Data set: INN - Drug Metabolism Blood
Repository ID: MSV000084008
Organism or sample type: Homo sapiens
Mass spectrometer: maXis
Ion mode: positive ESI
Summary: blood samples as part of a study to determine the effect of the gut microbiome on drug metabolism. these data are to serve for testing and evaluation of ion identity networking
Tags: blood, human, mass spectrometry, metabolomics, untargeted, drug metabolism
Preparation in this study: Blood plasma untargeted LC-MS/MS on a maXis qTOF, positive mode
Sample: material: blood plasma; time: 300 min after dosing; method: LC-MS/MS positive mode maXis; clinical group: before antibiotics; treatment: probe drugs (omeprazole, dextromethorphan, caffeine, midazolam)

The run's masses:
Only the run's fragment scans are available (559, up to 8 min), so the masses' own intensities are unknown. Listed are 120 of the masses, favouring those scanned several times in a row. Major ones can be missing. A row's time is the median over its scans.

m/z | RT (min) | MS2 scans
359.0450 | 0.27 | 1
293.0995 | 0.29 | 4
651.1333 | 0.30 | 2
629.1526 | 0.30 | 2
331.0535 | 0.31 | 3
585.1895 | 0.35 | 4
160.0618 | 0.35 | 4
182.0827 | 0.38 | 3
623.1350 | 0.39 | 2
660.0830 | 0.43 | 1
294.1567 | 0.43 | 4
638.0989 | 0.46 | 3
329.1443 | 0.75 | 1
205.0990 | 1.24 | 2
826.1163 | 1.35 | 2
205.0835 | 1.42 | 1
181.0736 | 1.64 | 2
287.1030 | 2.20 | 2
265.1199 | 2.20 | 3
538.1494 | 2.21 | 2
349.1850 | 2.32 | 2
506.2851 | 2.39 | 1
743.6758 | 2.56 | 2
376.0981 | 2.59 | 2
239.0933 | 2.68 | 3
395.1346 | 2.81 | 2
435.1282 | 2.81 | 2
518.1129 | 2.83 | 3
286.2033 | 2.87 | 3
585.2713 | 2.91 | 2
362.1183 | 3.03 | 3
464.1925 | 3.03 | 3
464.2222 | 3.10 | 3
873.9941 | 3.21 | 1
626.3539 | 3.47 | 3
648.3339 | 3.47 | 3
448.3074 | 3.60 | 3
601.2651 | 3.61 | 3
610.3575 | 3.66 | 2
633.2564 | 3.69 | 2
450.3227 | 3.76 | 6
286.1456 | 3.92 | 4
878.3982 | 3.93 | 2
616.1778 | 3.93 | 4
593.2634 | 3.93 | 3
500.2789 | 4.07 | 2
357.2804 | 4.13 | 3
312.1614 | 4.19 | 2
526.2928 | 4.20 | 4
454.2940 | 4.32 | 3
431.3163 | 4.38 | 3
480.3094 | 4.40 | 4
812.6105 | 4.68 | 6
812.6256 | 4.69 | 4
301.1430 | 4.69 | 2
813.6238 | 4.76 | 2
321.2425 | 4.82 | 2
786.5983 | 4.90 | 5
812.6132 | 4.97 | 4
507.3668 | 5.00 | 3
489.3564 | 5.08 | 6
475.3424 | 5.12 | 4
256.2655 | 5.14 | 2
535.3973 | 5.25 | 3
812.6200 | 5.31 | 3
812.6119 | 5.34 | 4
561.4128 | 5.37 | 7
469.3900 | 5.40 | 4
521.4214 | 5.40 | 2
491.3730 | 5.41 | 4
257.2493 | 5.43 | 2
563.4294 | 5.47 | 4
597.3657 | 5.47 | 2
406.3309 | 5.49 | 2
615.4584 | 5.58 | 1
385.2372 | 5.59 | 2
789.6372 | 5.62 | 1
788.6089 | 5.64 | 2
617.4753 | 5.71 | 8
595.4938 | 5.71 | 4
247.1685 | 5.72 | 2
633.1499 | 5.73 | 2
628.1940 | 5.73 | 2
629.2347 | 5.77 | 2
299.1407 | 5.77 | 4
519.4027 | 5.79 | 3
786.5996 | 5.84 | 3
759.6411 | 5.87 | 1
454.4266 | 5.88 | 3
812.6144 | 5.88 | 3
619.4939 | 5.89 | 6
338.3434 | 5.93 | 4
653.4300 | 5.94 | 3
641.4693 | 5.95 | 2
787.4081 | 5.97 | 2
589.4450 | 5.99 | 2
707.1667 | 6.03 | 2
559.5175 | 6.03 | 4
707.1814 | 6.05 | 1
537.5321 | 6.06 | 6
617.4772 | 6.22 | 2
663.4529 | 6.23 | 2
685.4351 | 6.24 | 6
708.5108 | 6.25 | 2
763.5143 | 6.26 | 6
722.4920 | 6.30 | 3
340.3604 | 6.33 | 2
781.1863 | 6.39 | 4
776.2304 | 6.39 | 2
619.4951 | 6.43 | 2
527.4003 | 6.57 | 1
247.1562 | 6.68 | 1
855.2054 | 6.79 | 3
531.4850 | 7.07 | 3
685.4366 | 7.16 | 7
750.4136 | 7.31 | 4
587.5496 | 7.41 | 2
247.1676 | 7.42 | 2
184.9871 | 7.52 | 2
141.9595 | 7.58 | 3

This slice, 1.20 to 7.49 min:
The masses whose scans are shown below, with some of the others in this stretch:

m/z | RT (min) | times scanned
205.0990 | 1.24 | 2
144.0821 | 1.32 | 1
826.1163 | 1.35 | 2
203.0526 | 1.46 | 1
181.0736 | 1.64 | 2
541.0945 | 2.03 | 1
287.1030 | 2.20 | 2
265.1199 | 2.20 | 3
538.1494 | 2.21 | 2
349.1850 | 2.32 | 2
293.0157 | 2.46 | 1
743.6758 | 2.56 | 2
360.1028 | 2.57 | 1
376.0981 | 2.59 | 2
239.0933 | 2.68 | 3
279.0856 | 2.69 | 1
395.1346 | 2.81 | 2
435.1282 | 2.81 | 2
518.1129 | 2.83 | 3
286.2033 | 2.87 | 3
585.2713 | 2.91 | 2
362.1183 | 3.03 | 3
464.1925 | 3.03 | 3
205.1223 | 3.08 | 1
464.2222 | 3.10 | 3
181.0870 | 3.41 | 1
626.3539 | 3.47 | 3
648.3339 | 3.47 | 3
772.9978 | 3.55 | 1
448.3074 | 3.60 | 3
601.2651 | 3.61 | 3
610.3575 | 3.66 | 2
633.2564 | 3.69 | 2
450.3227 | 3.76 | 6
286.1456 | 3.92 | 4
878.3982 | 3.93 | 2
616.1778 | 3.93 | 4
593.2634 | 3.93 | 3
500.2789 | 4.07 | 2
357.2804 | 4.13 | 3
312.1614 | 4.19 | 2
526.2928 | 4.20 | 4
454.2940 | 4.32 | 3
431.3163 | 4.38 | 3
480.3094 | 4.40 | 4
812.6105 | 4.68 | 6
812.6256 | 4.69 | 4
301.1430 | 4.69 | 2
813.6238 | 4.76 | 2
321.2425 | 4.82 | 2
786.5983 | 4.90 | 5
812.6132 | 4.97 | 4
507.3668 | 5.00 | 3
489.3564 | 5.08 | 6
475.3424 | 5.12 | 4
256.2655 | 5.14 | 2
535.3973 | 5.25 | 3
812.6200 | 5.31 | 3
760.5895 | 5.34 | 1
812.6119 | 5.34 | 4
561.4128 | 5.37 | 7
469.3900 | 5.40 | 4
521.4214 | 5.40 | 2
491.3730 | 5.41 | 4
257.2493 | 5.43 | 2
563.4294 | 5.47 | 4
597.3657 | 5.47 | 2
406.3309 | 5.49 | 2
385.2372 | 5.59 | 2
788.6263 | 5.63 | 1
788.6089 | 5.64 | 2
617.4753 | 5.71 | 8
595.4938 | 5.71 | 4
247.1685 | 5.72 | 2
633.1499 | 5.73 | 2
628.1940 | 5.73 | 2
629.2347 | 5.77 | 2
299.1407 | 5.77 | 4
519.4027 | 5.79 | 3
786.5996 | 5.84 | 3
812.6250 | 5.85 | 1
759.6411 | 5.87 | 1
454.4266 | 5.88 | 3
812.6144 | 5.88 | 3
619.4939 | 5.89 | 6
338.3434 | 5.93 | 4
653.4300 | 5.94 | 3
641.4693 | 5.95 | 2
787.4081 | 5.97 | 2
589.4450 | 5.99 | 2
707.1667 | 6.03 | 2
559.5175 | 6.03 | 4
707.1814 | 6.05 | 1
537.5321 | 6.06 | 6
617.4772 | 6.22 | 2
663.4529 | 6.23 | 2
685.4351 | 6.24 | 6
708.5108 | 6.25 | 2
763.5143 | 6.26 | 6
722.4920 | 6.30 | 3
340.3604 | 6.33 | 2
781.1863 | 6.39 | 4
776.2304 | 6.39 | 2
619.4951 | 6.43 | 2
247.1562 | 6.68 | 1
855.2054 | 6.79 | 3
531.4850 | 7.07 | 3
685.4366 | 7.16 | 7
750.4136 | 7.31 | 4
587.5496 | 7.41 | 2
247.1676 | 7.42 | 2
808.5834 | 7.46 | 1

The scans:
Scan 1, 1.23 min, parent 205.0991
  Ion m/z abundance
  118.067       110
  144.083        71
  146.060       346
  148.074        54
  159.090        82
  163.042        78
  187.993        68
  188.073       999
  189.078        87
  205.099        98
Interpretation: Putatively Tryptophan (C11H12N2O2, [M+H]+): NC(Cc1c[nH]c2ccccc12)C(=O)O The spectrum does not separate it from O=C(O)CNCc1c[nH]c2ccccc12. Compound class: Indoles and derivatives.
Peak formulas, by exact mass: m/z 118.067 C8H8N+ loss of C3H5NO2; m/z 146.060 C9H8NO+ loss of C2H5NO; m/z 188.073 C11H10NO2+ loss of NH3; m/z 205.099 precursor

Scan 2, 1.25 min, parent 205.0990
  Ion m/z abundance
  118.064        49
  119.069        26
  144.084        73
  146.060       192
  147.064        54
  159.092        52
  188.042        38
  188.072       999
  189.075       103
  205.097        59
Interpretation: Likely Tryptophan, NC(Cc1c[nH]c2ccccc12)C(=O)O (C11H12N2O2, [M+H]+). Likely class: Indoles and derivatives.
Peak formulas, by exact mass: m/z 118.064 C8H8N+ from *c1c[nH]c2ccccc12; m/z 146.060 C9H8NO+ loss of C2H5NO; m/z 159.092 C10H11N2+ tryptophan immonium; m/z 188.072 C11H10NO2+ loss of NH3; m/z 205.097 precursor
Candidates for C11H12N2O2 [M+H]+, with the chance of each: 83% Tryptophan, NC(Cc1c[nH]c2ccccc12)C(=O)O; 17% none of these

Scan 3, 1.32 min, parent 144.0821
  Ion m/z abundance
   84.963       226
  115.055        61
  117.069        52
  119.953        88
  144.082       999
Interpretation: The ion is C10H10N+.

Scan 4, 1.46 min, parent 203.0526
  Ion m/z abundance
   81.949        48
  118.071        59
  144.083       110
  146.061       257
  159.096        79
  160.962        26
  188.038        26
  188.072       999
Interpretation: Probably not a sample metabolite as such: calcium adduct ion, CaC8H16OCl+.

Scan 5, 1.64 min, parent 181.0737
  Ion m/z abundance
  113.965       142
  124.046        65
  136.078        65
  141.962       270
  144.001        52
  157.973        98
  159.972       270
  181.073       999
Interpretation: Likely inorganic or metal-containing ion.

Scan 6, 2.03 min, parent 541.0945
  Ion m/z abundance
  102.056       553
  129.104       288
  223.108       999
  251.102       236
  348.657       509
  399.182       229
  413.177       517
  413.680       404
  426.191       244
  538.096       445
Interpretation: Low-mass fragments fit 102.056 C4H8NO2+.

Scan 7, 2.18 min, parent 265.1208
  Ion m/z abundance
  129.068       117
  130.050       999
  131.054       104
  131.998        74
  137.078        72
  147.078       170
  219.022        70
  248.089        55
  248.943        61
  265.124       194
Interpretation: Best structure, with high confidence: Phenylacetylglutamine, NC(=O)CCC(NC(=O)Cc1ccccc1)C(=O)O (C13H16N2O4, [M+H]+). Likely class: Carboxylic acids and derivatives.
Peak formulas, by exact mass: m/z 129.068 C10H9+; m/z 130.050 C5H8NO3+ from *C(CCC(N)=O)C(=O)O; m/z 147.078 C5H11N2O3+ from *NC(CCC(N)=O)C(=O)O
Candidates for C13H16N2O4 [M+H]+, with the chance of each: 93% Phenylacetylglutamine, NC(=O)CCC(NC(=O)Cc1ccccc1)C(=O)O; 7% none of these

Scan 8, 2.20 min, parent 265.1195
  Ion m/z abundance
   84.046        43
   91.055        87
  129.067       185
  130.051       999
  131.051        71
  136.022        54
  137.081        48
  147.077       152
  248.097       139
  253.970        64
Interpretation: C13H16N2O4, [M+H]+: Phenylacetylglutamine or an isomer (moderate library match). NC(=O)CCC(NC(=O)Cc1ccccc1)C(=O)O.
Peak formulas, by exact mass: m/z 84.046 C4H6NO+; m/z 91.055 C7H7+; m/z 129.067 C5H9N2O2+; m/z 130.051 C5H8NO3+; m/z 147.077 C5H11N2O3+

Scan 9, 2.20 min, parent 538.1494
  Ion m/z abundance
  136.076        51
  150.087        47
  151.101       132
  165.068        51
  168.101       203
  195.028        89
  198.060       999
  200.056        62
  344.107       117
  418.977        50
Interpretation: Ion formula probably C23H28N3O10S+.
Peak formulas, by exact mass: m/z 136.076 C8H10NO+; m/z 150.087 C4H12N3O3+; m/z 168.101 C9H14NO2+; m/z 200.056 C8H10NO5+

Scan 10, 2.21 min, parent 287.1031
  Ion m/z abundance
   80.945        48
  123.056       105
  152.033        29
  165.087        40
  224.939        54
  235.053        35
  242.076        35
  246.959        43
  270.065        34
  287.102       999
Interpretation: Appears at about the same time as scan 7, and the two masses fit one molecule, C13H16N2O4, as [M+H]+ there and [M+Na]+ here. The ion is then C13H16N2NaO4+.

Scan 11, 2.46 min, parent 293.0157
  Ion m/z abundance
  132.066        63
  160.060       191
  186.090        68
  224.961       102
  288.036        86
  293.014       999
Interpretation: The ion is C9H10N4NaO2S2+. Another ion of the same compound would help confirm this.

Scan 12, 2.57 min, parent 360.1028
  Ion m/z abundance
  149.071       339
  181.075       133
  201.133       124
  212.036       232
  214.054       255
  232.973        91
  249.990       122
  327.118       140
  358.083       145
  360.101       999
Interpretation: Ion formula probably C17H18N3O4S+.
Peak formulas, by exact mass: m/z 149.071 C8H9N2O+; m/z 181.075 C12H9N2+; m/z 214.054 C9H12NO3S+; m/z 360.101 precursor
Candidates, with the chance of each: 11% Omeprazole sulfide 5-carboxylic acid, COc1ccc2nc(SCc3ncc(C(=O)O)c(OC)c3C)[nH]c2c1 as [M+H]+; 3% COc1ccc2nc(S(=O)Cc3ncc(CO)c(OC)c3CO)[nH]c2c1 as [M+H-H2O]+ (in silico); 86% none of these

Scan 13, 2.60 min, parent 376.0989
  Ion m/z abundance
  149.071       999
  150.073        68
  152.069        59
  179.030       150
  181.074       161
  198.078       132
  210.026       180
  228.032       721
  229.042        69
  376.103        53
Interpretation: Level 3: C17H17N3O5S | [M+H]+ | COc1ccc2[nH]c(S(=O)Cc3ncc(C(=O)O)c(OC)c3C)nc2c1 or isomer.
Peak formulas, by exact mass: m/z 149.071 C8H9N2O+; m/z 181.074 C12H9N2+

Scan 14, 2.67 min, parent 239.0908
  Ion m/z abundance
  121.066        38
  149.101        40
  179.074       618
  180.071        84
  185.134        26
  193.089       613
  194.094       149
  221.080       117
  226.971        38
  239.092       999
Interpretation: The ion is C12H15O5+. This scan alone may not settle the call.

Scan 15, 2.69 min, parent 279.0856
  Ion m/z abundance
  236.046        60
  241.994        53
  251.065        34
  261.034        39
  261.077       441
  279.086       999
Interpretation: Ion formula probably C12H16NaO6+. This scan alone may not settle the call.

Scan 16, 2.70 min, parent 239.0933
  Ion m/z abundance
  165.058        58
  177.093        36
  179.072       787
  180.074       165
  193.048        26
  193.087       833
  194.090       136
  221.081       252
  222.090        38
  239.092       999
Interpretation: C12H15O5+; most likely C12H14O5 as [M+H]+. No structure assigned.
Peak formulas, by exact mass: m/z 179.072 C10H11O3+ loss of C2H4O2; m/z 193.087 C11H13O3+ loss of CH2O2; m/z 221.081 C12H13O4+ loss of H2O; m/z 239.092 precursor
Candidates for C12H14O5 [M+H]+, with the chance of each: 35% 3-carboxy-4-methyl-5-propylene-2-furanpropanoic acid, CC=Cc1oc(CCC(=O)O)c(C(=O)O)c1C; 14% 3,4-dimethyl-5-carboxyethyl-2-furanacrylic acid, Cc1c(C=CC(=O)O)oc(CCC(=O)O)c1C; 4% CC1=CC(=O)C(CC(=O)O)(CC(=O)O)C(C)=C1; 3% CC1=CC=C(C)C(CC(=O)O)(CC(=O)O)C1=O; 44% none of these

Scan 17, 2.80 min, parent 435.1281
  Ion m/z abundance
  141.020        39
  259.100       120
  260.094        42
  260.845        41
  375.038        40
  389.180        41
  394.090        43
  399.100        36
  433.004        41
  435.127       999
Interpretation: Ion formula probably C19H24NaO10+. This scan alone may not settle the call.

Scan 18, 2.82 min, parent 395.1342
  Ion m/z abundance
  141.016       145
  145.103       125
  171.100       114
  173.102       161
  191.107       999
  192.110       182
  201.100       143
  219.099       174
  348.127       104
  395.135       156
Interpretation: The ion is C19H23O9+. This scan alone may not settle the call.
Peak formulas, by exact mass: m/z 145.103 C11H13+; m/z 171.100 C9H15O3+; m/z 191.107 C12H15O2+; m/z 395.135 precursor
Candidates for C19H24O10 [M+H-H2O]+, with the chance of each: 15% CC(Cc1ccc(C(C)C(=O)OC2OC(C(=O)O)C(O)C(O)C2O)cc1)C(=O)O; 85% none of these

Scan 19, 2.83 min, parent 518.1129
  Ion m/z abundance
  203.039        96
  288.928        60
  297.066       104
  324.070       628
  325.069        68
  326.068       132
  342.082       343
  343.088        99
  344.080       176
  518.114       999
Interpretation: [M+H]+ of C24H21ClFN3O7; a weak lead is 1-hydroxymidazolam beta-glucuronide, O=C(O)C1OC(OCc2ncc3n2-c2ccc(Cl)cc2C(c2ccccc2F)=NC3)C(O)C(O)C1O or something close to it. Likely class: Benzodiazepines.
Peak formulas, by exact mass: m/z 342.082 C18H14ClFN3O+; m/z 518.114 precursor

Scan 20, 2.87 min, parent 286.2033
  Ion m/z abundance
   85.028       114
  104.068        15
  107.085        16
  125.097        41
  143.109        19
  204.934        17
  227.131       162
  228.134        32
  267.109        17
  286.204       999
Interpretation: The ion is C15H28NO4+.

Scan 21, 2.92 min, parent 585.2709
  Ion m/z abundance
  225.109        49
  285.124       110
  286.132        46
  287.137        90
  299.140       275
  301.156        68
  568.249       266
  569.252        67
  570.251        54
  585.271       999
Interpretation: Ion formula probably C33H37N4O6+.
Peak formulas, by exact mass: m/z 225.109 C7H17N2O6+; m/z 285.124 C16H17N2O3+; m/z 286.132 C19H16N3+; m/z 568.249 C33H34N3O6+ loss of NH3; m/z 585.271 precursor

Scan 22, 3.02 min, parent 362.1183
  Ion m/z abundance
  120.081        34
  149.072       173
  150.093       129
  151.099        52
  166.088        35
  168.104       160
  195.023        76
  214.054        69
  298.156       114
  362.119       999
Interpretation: C17H19N3O4S, [M+H]+: Omeprazole sulfone or an isomer (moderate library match). c1cc2[nH]c(S(=O)(=O)Cc3ncc(C)c(OC)c3C)nc2cc1OC.
Peak formulas, by exact mass: m/z 120.081 C8H10N+; m/z 149.072 C8H9N2O+; m/z 168.104 C9H14NO2+; m/z 214.054 C9H12NO3S+; m/z 298.156 C17H20N3O2+ loss of O2S; m/z 362.119 precursor

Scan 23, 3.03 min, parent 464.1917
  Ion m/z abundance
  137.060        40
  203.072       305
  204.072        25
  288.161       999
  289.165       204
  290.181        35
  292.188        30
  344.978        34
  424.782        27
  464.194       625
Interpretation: C23H30NO9+; most likely C23H29NO9 as [M+H]+. No structure assigned. Likely class: Organooxygen compounds.
Peak formulas, by exact mass: m/z 203.072 C12H11O3+; m/z 288.161 C17H22NO3+; m/z 464.194 precursor
Candidates for C23H29NO9 [M+H]+, with the chance of each: 20% COc1cc(C=CC=CC(=O)N2CCCCC2)ccc1OC1OC(C(=O)O)C(O)C(O)C1O (in silico); 80% none of these

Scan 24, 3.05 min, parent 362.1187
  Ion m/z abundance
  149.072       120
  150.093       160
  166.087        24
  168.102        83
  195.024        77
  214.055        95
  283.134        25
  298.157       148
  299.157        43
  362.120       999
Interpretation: Best structure, with high confidence: Omeprazole sulfone, COc1ccc2nc(S(=O)(=O)Cc3ncc(C)c(OC)c3C)[nH]c2c1 (C17H19N3O4S, [M+H]+). Likely class: Benzimidazoles.
Peak formulas, by exact mass: m/z 149.072 C8H9N2O+ from *c1nc2ccc(OC)cc2[nH]1; m/z 150.093 C9H12NO+ from *Cc1ncc(C)c(OC)c1C; m/z 166.087 C9H12NO2+; m/z 168.102 C9H14NO2+; m/z 214.055 C9H12NO3S+ from *S(=O)(=O)Cc1ncc(C)c(OC)c1C; m/z 298.157 C17H20N3O2+ loss of O2S; m/z 362.120 precursor
Candidates for C17H19N3O4S [M+H]+, with the chance of each: 93% Omeprazole sulfone, COc1ccc2nc(S(=O)(=O)Cc3ncc(C)c(OC)c3C)[nH]c2c1; 7% none of these

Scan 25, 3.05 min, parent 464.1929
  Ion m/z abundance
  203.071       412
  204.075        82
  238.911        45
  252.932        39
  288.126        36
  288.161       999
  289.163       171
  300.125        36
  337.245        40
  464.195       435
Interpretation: C23H30NO9+; most likely C23H29NO9 as [M+H]+. No structure assigned. Likely class: Organooxygen compounds.
Peak formulas, by exact mass: m/z 203.071 C12H11O3+; m/z 288.161 C17H22NO3+; m/z 464.195 precursor
Candidates for C23H29NO9 [M+H]+, with the chance of each: 20% COc1cc(C=CC=CC(=O)N2CCCCC2)ccc1OC1OC(C(=O)O)C(O)C(O)C1O (in silico); 80% none of these

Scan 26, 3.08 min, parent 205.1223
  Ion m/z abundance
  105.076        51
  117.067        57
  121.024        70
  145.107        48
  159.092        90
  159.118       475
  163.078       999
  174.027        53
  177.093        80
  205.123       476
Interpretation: The ion is C13H17O2+. This scan alone may not settle the call. Some main peaks are unassigned, so the spectrum may be mixed.

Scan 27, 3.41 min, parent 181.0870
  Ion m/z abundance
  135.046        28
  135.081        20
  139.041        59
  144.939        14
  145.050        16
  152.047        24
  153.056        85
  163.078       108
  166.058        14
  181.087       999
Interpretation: C10H13O3+; most likely C10H12O3 as [M+H]+. No structure assigned.
Peak formulas, by exact mass: m/z 135.081 C9H11O+ loss of CH2O2; m/z 139.041 C7H7O3+ loss of C3H6; m/z 153.056 C8H9O3+ loss of C2H4; m/z 181.087 precursor

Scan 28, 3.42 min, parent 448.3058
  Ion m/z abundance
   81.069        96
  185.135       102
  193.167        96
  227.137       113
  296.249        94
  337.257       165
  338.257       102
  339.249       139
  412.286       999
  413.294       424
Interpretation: The ion is C26H42NO5+. Likely class: Steroids and steroid derivatives.
Peak formulas, by exact mass: m/z 81.069 C6H9+; m/z 412.286 C26H38NO3+ loss of 2 H2O
Candidates for C26H43NO6 [M+H-H2O]+, with the chance of each: 15% CC(CCC(=O)NCC(=O)O)C1CCC2C3CC(O)C4CC(O)CCC4(C)C3CC(O)C12C; 85% none of these

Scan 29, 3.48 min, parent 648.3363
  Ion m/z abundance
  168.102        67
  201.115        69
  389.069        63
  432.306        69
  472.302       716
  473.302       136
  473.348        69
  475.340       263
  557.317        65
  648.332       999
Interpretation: Ion formula probably C32H51NNaO11+. This scan alone may not settle the call.
Peak formulas, by exact mass: m/z 168.102 C9H14NO2+; m/z 472.302 C26H43NNaO5+; m/z 473.348 C26H49O7+; m/z 648.332 precursor
Candidates for C32H51NO11 [M+Na]+, with the chance of each: 6% CC(CCC(=O)NCC(=O)O)C1CCC2C3CCC4CC(OC5OC(C(=O)O)C(O)C(O)C5O)CCC4(C)C3CC(O)C12C (in silico); 4% Glycochenodeoxycholic acid 3-glucuronide, CC(CCC(=O)NCC(=O)O)C1CCC2C3C(O)CC4CC(OC5OC(C(=O)O)C(O)C(O)C5O)CCC4(C)C3CCC12C; 90% none of these

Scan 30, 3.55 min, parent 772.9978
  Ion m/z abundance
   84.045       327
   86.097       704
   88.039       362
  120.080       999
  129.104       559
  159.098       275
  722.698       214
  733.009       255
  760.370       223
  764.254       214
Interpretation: Low-mass fragments fit 88.039 C3H6NO2+, 86.097 C5H12N+, 84.045 C4H6NO+.

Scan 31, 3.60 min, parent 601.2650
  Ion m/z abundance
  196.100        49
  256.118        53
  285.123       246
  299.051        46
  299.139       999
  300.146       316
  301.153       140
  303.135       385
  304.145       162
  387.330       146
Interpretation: Ion formula probably C33H37N4O7+. Likely class: Tetrapyrroles and derivatives.
Peak formulas, by exact mass: m/z 256.118 C12H18NO5+; m/z 285.123 C16H17N2O3+; m/z 299.139 C17H19N2O3+; m/z 300.146 C14H22NO6+; m/z 304.145 C19H18N3O+

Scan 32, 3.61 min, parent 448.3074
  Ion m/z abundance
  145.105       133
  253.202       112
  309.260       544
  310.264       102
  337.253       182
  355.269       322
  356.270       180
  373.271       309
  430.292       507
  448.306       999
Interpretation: C26H42NO5+; most likely C26H41NO5 as [M+H]+. No structure assigned.
Peak formulas, by exact mass: m/z 309.260 C23H33+; m/z 337.253 C24H33O+; m/z 373.271 C24H37O3+ loss of C2H5NO2; m/z 430.292 C26H40NO4+ loss of H2O; m/z 448.306 precursor
Candidates for C26H41NO5 [M+H]+, with the chance of each: 15% CC(CCC(=O)NCC(=O)O)C1CCC2C3CCC4CC(O)CCC4(C)C3CC(=O)C12C (in silico); 3% 7-oxo-glycolithocholate, CC(CCC(=O)NCC(=O)O)C1CCC2C3C(=O)CC4CC(O)CCC4(C)C3CCC12C; 82% none of these

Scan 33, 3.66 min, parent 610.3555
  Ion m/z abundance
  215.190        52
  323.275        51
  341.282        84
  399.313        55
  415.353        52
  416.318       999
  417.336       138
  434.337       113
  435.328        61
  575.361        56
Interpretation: C32H52NO10+; most likely C32H51NO10 as [M+H]+. No structure assigned. This scan alone may not settle the call.
Peak formulas, by exact mass: m/z 323.275 C24H35+; m/z 341.282 C24H37O+; m/z 399.313 C23H43O5+; m/z 415.353 C28H47O2+; m/z 416.318 C26H42NO3+; m/z 417.336 C27H45O3+
Candidates for C32H51NO10 [M+H]+, with the chance of each: 35% CC(CCC(=O)NCC(=O)O)C1CCC2C3CCC4CC(OC5OC(C(=O)O)C(O)C(O)C5O)CCC4(C)C3CCC12C; 65% none of these

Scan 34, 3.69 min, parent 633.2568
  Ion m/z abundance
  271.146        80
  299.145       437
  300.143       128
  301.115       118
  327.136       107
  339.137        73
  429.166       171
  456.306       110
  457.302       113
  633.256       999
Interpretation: Ion formula probably C33H37N4O9+. This spectrum alone may not be enough to confirm it.

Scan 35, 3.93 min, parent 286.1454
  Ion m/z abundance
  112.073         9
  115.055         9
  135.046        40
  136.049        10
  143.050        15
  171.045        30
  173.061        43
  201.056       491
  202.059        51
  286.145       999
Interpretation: [M+H]+ of Piperine (C17H19NO3); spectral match. O=C(C=CC=Cc1ccc2c(c1)OCO2)N1CCCCC1. Belongs to Alkaloids and derivatives.
Peak formulas, by exact mass: m/z 115.055 C9H7+; m/z 135.046 C8H7O2+; m/z 143.050 C10H7O+; m/z 171.045 C11H7O2+; m/z 173.061 C11H9O2+ from *C=CC=Cc1ccc2c(c1)OCO2; m/z 201.056 C12H9O3+ from *C(=O)C=CC=Cc1ccc2c(c1)OCO2; m/z 286.145 precursor

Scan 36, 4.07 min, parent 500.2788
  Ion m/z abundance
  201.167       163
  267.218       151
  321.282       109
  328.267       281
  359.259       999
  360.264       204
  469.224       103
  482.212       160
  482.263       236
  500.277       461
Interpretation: Level 3: LPE 20:5 | C25H42NO7P | [M+H]+.
Peak formulas, by exact mass: m/z 321.282 C21H37O2+; m/z 328.267 C22H34NO+; m/z 359.259 C23H35O3+; m/z 482.263 C25H41NO6P+ loss of H2O; m/z 500.277 precursor

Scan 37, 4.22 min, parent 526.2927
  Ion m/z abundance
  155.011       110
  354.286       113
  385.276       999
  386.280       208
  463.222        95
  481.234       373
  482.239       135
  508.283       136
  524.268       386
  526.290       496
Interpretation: lysophosphatidylethanolamine; LPE 22:6; C27H44NO7P; [M+H]+.
Peak formulas, by exact mass: m/z 385.276 C25H37O3+; m/z 463.222 C25H36O6P+; m/z 481.234 C25H38O7P+ loss of C2H7N; m/z 508.283 C27H43NO6P+ loss of H2O; m/z 526.290 precursor

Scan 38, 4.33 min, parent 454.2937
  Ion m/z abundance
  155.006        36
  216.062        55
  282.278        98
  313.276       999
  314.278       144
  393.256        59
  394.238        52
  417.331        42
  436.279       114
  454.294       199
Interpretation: [M+H]+ of LPE 16:0, C21H44NO7P (rule-based lipid annotation). The spectrum gives chain length, not branching or attachment site.
Peak formulas, by exact mass: m/z 216.062 C5H15NO6P+; m/z 282.278 C18H36NO+; m/z 313.276 C19H37O3+; m/z 394.238 C18H37NO6P+ loss of C3H8O; m/z 436.279 C21H43NO6P+ loss of H2O; m/z 454.294 precursor

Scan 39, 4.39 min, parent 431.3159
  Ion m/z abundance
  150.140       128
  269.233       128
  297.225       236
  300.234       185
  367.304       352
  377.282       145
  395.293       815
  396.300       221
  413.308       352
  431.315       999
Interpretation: The ion is C27H43O4+.
Peak formulas, by exact mass: m/z 367.304 C26H39O+ loss of CH2O2 + H2O; m/z 377.282 C27H37O+ loss of 3 H2O; m/z 395.293 C27H39O2+ loss of 2 H2O; m/z 413.308 C27H41O3+ loss of H2O; m/z 431.315 precursor

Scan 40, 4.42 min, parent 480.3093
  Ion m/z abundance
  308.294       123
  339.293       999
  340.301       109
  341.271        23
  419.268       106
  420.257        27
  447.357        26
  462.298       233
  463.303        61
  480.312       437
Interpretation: Fragments are those of a lysophosphatidylethanolamine. Mass fits LPE 18:1, C23H46NO7P, as [M+H]+.
Peak formulas, by exact mass: m/z 308.294 C20H38NO+; m/z 339.293 C21H39O3+; m/z 462.298 C23H45NO6P+ loss of H2O; m/z 480.312 precursor

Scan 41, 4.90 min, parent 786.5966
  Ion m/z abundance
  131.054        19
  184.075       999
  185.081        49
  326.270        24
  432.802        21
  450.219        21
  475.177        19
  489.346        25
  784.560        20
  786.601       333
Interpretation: [M+H]+ of PC 36:2, C44H84NO8P (rule-based lipid annotation).
Peak formulas, by exact mass: m/z 185.081 C9H13O4+; m/z 786.601 precursor

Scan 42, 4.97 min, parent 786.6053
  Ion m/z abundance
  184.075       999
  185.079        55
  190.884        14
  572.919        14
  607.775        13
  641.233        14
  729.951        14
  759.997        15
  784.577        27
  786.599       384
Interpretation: PC 36:2, C44H84NO8P, [M+H]+; phosphatidylcholine by its class-specific fragments.

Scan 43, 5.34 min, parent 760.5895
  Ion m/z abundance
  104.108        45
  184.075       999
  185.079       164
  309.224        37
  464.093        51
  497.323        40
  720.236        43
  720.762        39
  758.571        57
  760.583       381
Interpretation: [M+H]+ of PC 34:1, C42H82NO8P (rule-based lipid annotation).
Peak formulas, by exact mass: m/z 104.108 C5H14NO+; m/z 497.323 C24H50O8P+; m/z 760.583 precursor

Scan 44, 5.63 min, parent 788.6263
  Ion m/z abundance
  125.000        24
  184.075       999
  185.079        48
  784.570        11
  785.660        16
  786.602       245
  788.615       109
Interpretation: C44H87NO8P+; most likely C44H86NO8P as [M+H]+. No structure assigned. Likely class: Glycerophospholipids.

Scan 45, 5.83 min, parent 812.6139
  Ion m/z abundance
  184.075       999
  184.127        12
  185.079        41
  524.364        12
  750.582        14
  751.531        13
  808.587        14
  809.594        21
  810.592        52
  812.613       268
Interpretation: [M+H]+ of PC 38:3, C46H86NO8P (rule-based lipid annotation).

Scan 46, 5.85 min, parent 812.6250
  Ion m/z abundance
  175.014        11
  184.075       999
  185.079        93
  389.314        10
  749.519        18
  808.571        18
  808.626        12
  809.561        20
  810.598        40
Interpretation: C46H87NO8P+; most likely C46H86NO8P as [M+H]+. No structure assigned. Likely class: Glycerophospholipids.

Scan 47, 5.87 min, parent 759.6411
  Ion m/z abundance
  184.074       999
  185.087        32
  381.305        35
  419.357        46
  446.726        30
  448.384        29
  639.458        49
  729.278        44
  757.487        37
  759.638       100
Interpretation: [M+H]+ of SM 38:1;O2, C43H87N2O6P (rule-based lipid annotation).

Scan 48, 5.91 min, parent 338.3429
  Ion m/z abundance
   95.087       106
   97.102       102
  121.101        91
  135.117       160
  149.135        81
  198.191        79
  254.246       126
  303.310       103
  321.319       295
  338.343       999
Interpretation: The ion is C22H44NO+.
Peak formulas, by exact mass: m/z 95.087 C7H11+; m/z 97.102 C7H13+; m/z 121.101 C9H13+; m/z 135.117 C10H15+; m/z 254.246 C16H32NO+ loss of C6H12; m/z 321.319 C22H41O+ loss of NH3; m/z 338.343 precursor

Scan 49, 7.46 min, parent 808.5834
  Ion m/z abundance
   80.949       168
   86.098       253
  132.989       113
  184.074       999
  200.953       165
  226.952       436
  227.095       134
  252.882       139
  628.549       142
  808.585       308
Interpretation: PC 38:5, C46H82NO8P, [M+H]+; phosphatidylcholine by its class-specific fragments.
Peak formulas, by exact mass: m/z 86.098 C5H12N+; m/z 808.585 precursor

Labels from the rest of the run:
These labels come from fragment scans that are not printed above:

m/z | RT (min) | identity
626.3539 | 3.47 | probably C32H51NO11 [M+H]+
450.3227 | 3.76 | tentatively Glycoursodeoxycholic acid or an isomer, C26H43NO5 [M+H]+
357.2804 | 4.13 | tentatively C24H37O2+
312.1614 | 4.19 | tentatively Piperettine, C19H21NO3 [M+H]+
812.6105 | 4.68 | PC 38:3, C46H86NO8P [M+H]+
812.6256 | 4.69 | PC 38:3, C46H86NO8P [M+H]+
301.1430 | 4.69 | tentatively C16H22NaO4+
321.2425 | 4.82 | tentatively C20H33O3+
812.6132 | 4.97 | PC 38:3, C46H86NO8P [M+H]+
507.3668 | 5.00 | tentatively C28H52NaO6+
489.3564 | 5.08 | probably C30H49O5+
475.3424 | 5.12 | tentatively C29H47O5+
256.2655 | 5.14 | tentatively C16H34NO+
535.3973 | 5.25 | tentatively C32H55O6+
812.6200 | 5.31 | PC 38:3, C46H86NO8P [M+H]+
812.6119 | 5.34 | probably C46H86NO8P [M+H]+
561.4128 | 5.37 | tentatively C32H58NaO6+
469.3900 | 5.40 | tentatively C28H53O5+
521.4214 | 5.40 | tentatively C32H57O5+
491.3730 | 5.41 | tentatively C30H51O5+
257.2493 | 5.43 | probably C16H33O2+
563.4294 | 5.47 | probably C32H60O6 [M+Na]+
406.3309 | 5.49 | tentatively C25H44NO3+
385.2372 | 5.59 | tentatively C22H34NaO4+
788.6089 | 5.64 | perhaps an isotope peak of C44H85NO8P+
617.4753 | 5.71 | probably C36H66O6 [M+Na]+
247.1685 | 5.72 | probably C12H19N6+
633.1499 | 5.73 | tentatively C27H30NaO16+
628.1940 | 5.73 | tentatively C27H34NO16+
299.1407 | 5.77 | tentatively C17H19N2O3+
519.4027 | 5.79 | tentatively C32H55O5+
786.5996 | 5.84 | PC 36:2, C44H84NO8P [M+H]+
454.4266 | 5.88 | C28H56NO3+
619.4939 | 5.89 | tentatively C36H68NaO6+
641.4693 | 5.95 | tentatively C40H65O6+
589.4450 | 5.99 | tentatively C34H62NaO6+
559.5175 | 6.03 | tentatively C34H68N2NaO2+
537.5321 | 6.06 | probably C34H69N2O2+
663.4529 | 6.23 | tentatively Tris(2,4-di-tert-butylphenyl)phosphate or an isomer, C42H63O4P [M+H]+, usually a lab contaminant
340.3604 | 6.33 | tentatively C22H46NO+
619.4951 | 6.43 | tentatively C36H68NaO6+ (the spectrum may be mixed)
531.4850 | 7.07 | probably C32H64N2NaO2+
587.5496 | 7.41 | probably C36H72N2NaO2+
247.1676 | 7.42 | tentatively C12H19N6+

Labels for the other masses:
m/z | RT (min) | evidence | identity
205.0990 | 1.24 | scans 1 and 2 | putatively Tryptophan or an isomer, C11H12N2O2 [M+H]+
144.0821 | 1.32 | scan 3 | probably C10H10N+
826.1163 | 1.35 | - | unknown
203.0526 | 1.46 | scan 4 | probably a calcium adduct ion
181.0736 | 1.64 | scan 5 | probably an inorganic or metal-containing ion
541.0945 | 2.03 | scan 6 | unknown
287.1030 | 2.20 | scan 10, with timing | probably [M+Na]+ of the molecule that gives 265.1199 (Phenylacetylglutamine)
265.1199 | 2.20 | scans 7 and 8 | Phenylacetylglutamine, C13H16N2O4 [M+H]+
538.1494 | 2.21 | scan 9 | tentatively C23H28N3O10S+
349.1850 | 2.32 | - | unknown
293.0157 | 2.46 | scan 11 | probably C9H10N4NaO2S2+
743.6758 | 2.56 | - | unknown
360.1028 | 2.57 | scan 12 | tentatively C17H18N3O4S+
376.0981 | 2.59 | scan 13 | tentatively COc1ccc2[nH]c(S(=O)Cc3ncc(C(=O)O)c(OC)c3C)nc2c1 or an isomer, C17H17N3O5S [M+H]+
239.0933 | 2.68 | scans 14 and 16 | probably C12H14O5 [M+H]+
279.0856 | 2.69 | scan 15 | tentatively C12H16NaO6+
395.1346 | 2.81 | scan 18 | probably C19H23O9+
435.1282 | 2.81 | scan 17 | tentatively C19H24NaO10+
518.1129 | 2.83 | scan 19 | tentatively 1-hydroxymidazolam beta-glucuronide or an isomer, C24H21ClFN3O7 [M+H]+
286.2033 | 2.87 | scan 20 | probably C15H28NO4+
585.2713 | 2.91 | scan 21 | tentatively C33H37N4O6+
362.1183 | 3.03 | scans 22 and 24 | Omeprazole sulfone, C17H19N3O4S [M+H]+
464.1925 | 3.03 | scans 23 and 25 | probably C23H29NO9 [M+H]+
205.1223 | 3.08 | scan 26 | probably C13H17O2+ (the spectrum may be mixed)
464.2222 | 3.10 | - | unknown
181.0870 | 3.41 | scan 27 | probably C10H12O3 [M+H]+
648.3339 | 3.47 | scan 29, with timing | probably [M+Na]+ of the molecule that gives 626.3539 (C32H51NO11)
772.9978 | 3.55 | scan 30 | unknown
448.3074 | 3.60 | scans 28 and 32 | probably C26H41NO5 [M+H]+
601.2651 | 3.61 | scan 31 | tentatively C33H37N4O7+
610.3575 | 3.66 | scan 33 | probably C32H51NO10 [M+H]+
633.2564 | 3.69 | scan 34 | tentatively C33H37N4O9+
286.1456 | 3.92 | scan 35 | putatively Piperine, C17H19NO3 [M+H]+
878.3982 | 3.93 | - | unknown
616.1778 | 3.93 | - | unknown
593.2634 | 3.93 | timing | probably [2M+Na]+ of the molecule that gives 286.1456 (putatively Piperine)
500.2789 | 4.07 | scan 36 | LPE 20:5, C25H42NO7P [M+H]+
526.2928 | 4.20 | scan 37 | LPE 22:6, C27H44NO7P [M+H]+
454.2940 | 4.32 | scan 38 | LPE 16:0, C21H44NO7P [M+H]+
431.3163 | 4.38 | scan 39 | C27H43O4+
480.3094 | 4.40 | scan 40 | LPE 18:1, C23H46NO7P [M+H]+
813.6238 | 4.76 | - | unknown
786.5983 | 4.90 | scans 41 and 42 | PC 36:2, C44H84NO8P [M+H]+
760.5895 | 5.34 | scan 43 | PC 34:1, C42H82NO8P [M+H]+
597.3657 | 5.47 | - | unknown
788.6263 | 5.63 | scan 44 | probably C44H86NO8P [M+H]+
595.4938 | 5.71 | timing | probably [M+H]+ of the molecule that gives 617.4753 (C36H66O6)
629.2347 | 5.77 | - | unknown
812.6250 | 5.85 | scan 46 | probably C46H86NO8P [M+H]+
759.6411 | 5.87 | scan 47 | SM 38:1;O2, C43H87N2O6P [M+H]+
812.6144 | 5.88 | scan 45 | PC 38:3, C46H86NO8P [M+H]+
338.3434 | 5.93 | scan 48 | C22H44NO+
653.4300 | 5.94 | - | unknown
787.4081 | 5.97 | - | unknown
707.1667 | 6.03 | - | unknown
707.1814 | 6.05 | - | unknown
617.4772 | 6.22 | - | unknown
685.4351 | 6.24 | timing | probably [M+Na]+ of the molecule that gives 663.4529 (tentatively Tris(2,4-di-tert-butylphenyl)phosphate or an isomer), usually a lab contaminant
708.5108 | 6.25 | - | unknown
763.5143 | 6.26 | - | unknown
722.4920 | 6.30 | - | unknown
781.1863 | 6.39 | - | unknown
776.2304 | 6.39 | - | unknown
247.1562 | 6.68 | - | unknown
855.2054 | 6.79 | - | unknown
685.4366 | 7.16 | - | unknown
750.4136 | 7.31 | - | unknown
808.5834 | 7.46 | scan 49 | PC 38:5, C46H82NO8P [M+H]+

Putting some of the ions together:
- At 2.20 min, 2 masses probably come from one molecule, Phenylacetylglutamine (C13H16N2O4): 265.1199 [M+H]+ and 287.1030 [M+Na]+.
- At 3.47 min, 2 masses probably come from one molecule, C32H51NO11: 626.3539 [M+H]+ and 648.3339 [M+Na]+.
- At 3.92 min, 2 masses probably come from one molecule, putatively Piperine (C17H19NO3): 286.1456 [M+H]+ and 593.2634 [2M+Na]+.
- At 5.71 min, 2 masses probably come from one molecule, C36H66O6: 617.4753 [M+Na]+ and 595.4938 [M+H]+.
- At 6.23 min, 2 masses probably come from one molecule, tentatively Tris(2,4-di-tert-butylphenyl)phosphate or an isomer (C42H63O4P), usually a lab contaminant: 663.4529 [M+H]+ and 685.4351 [M+Na]+.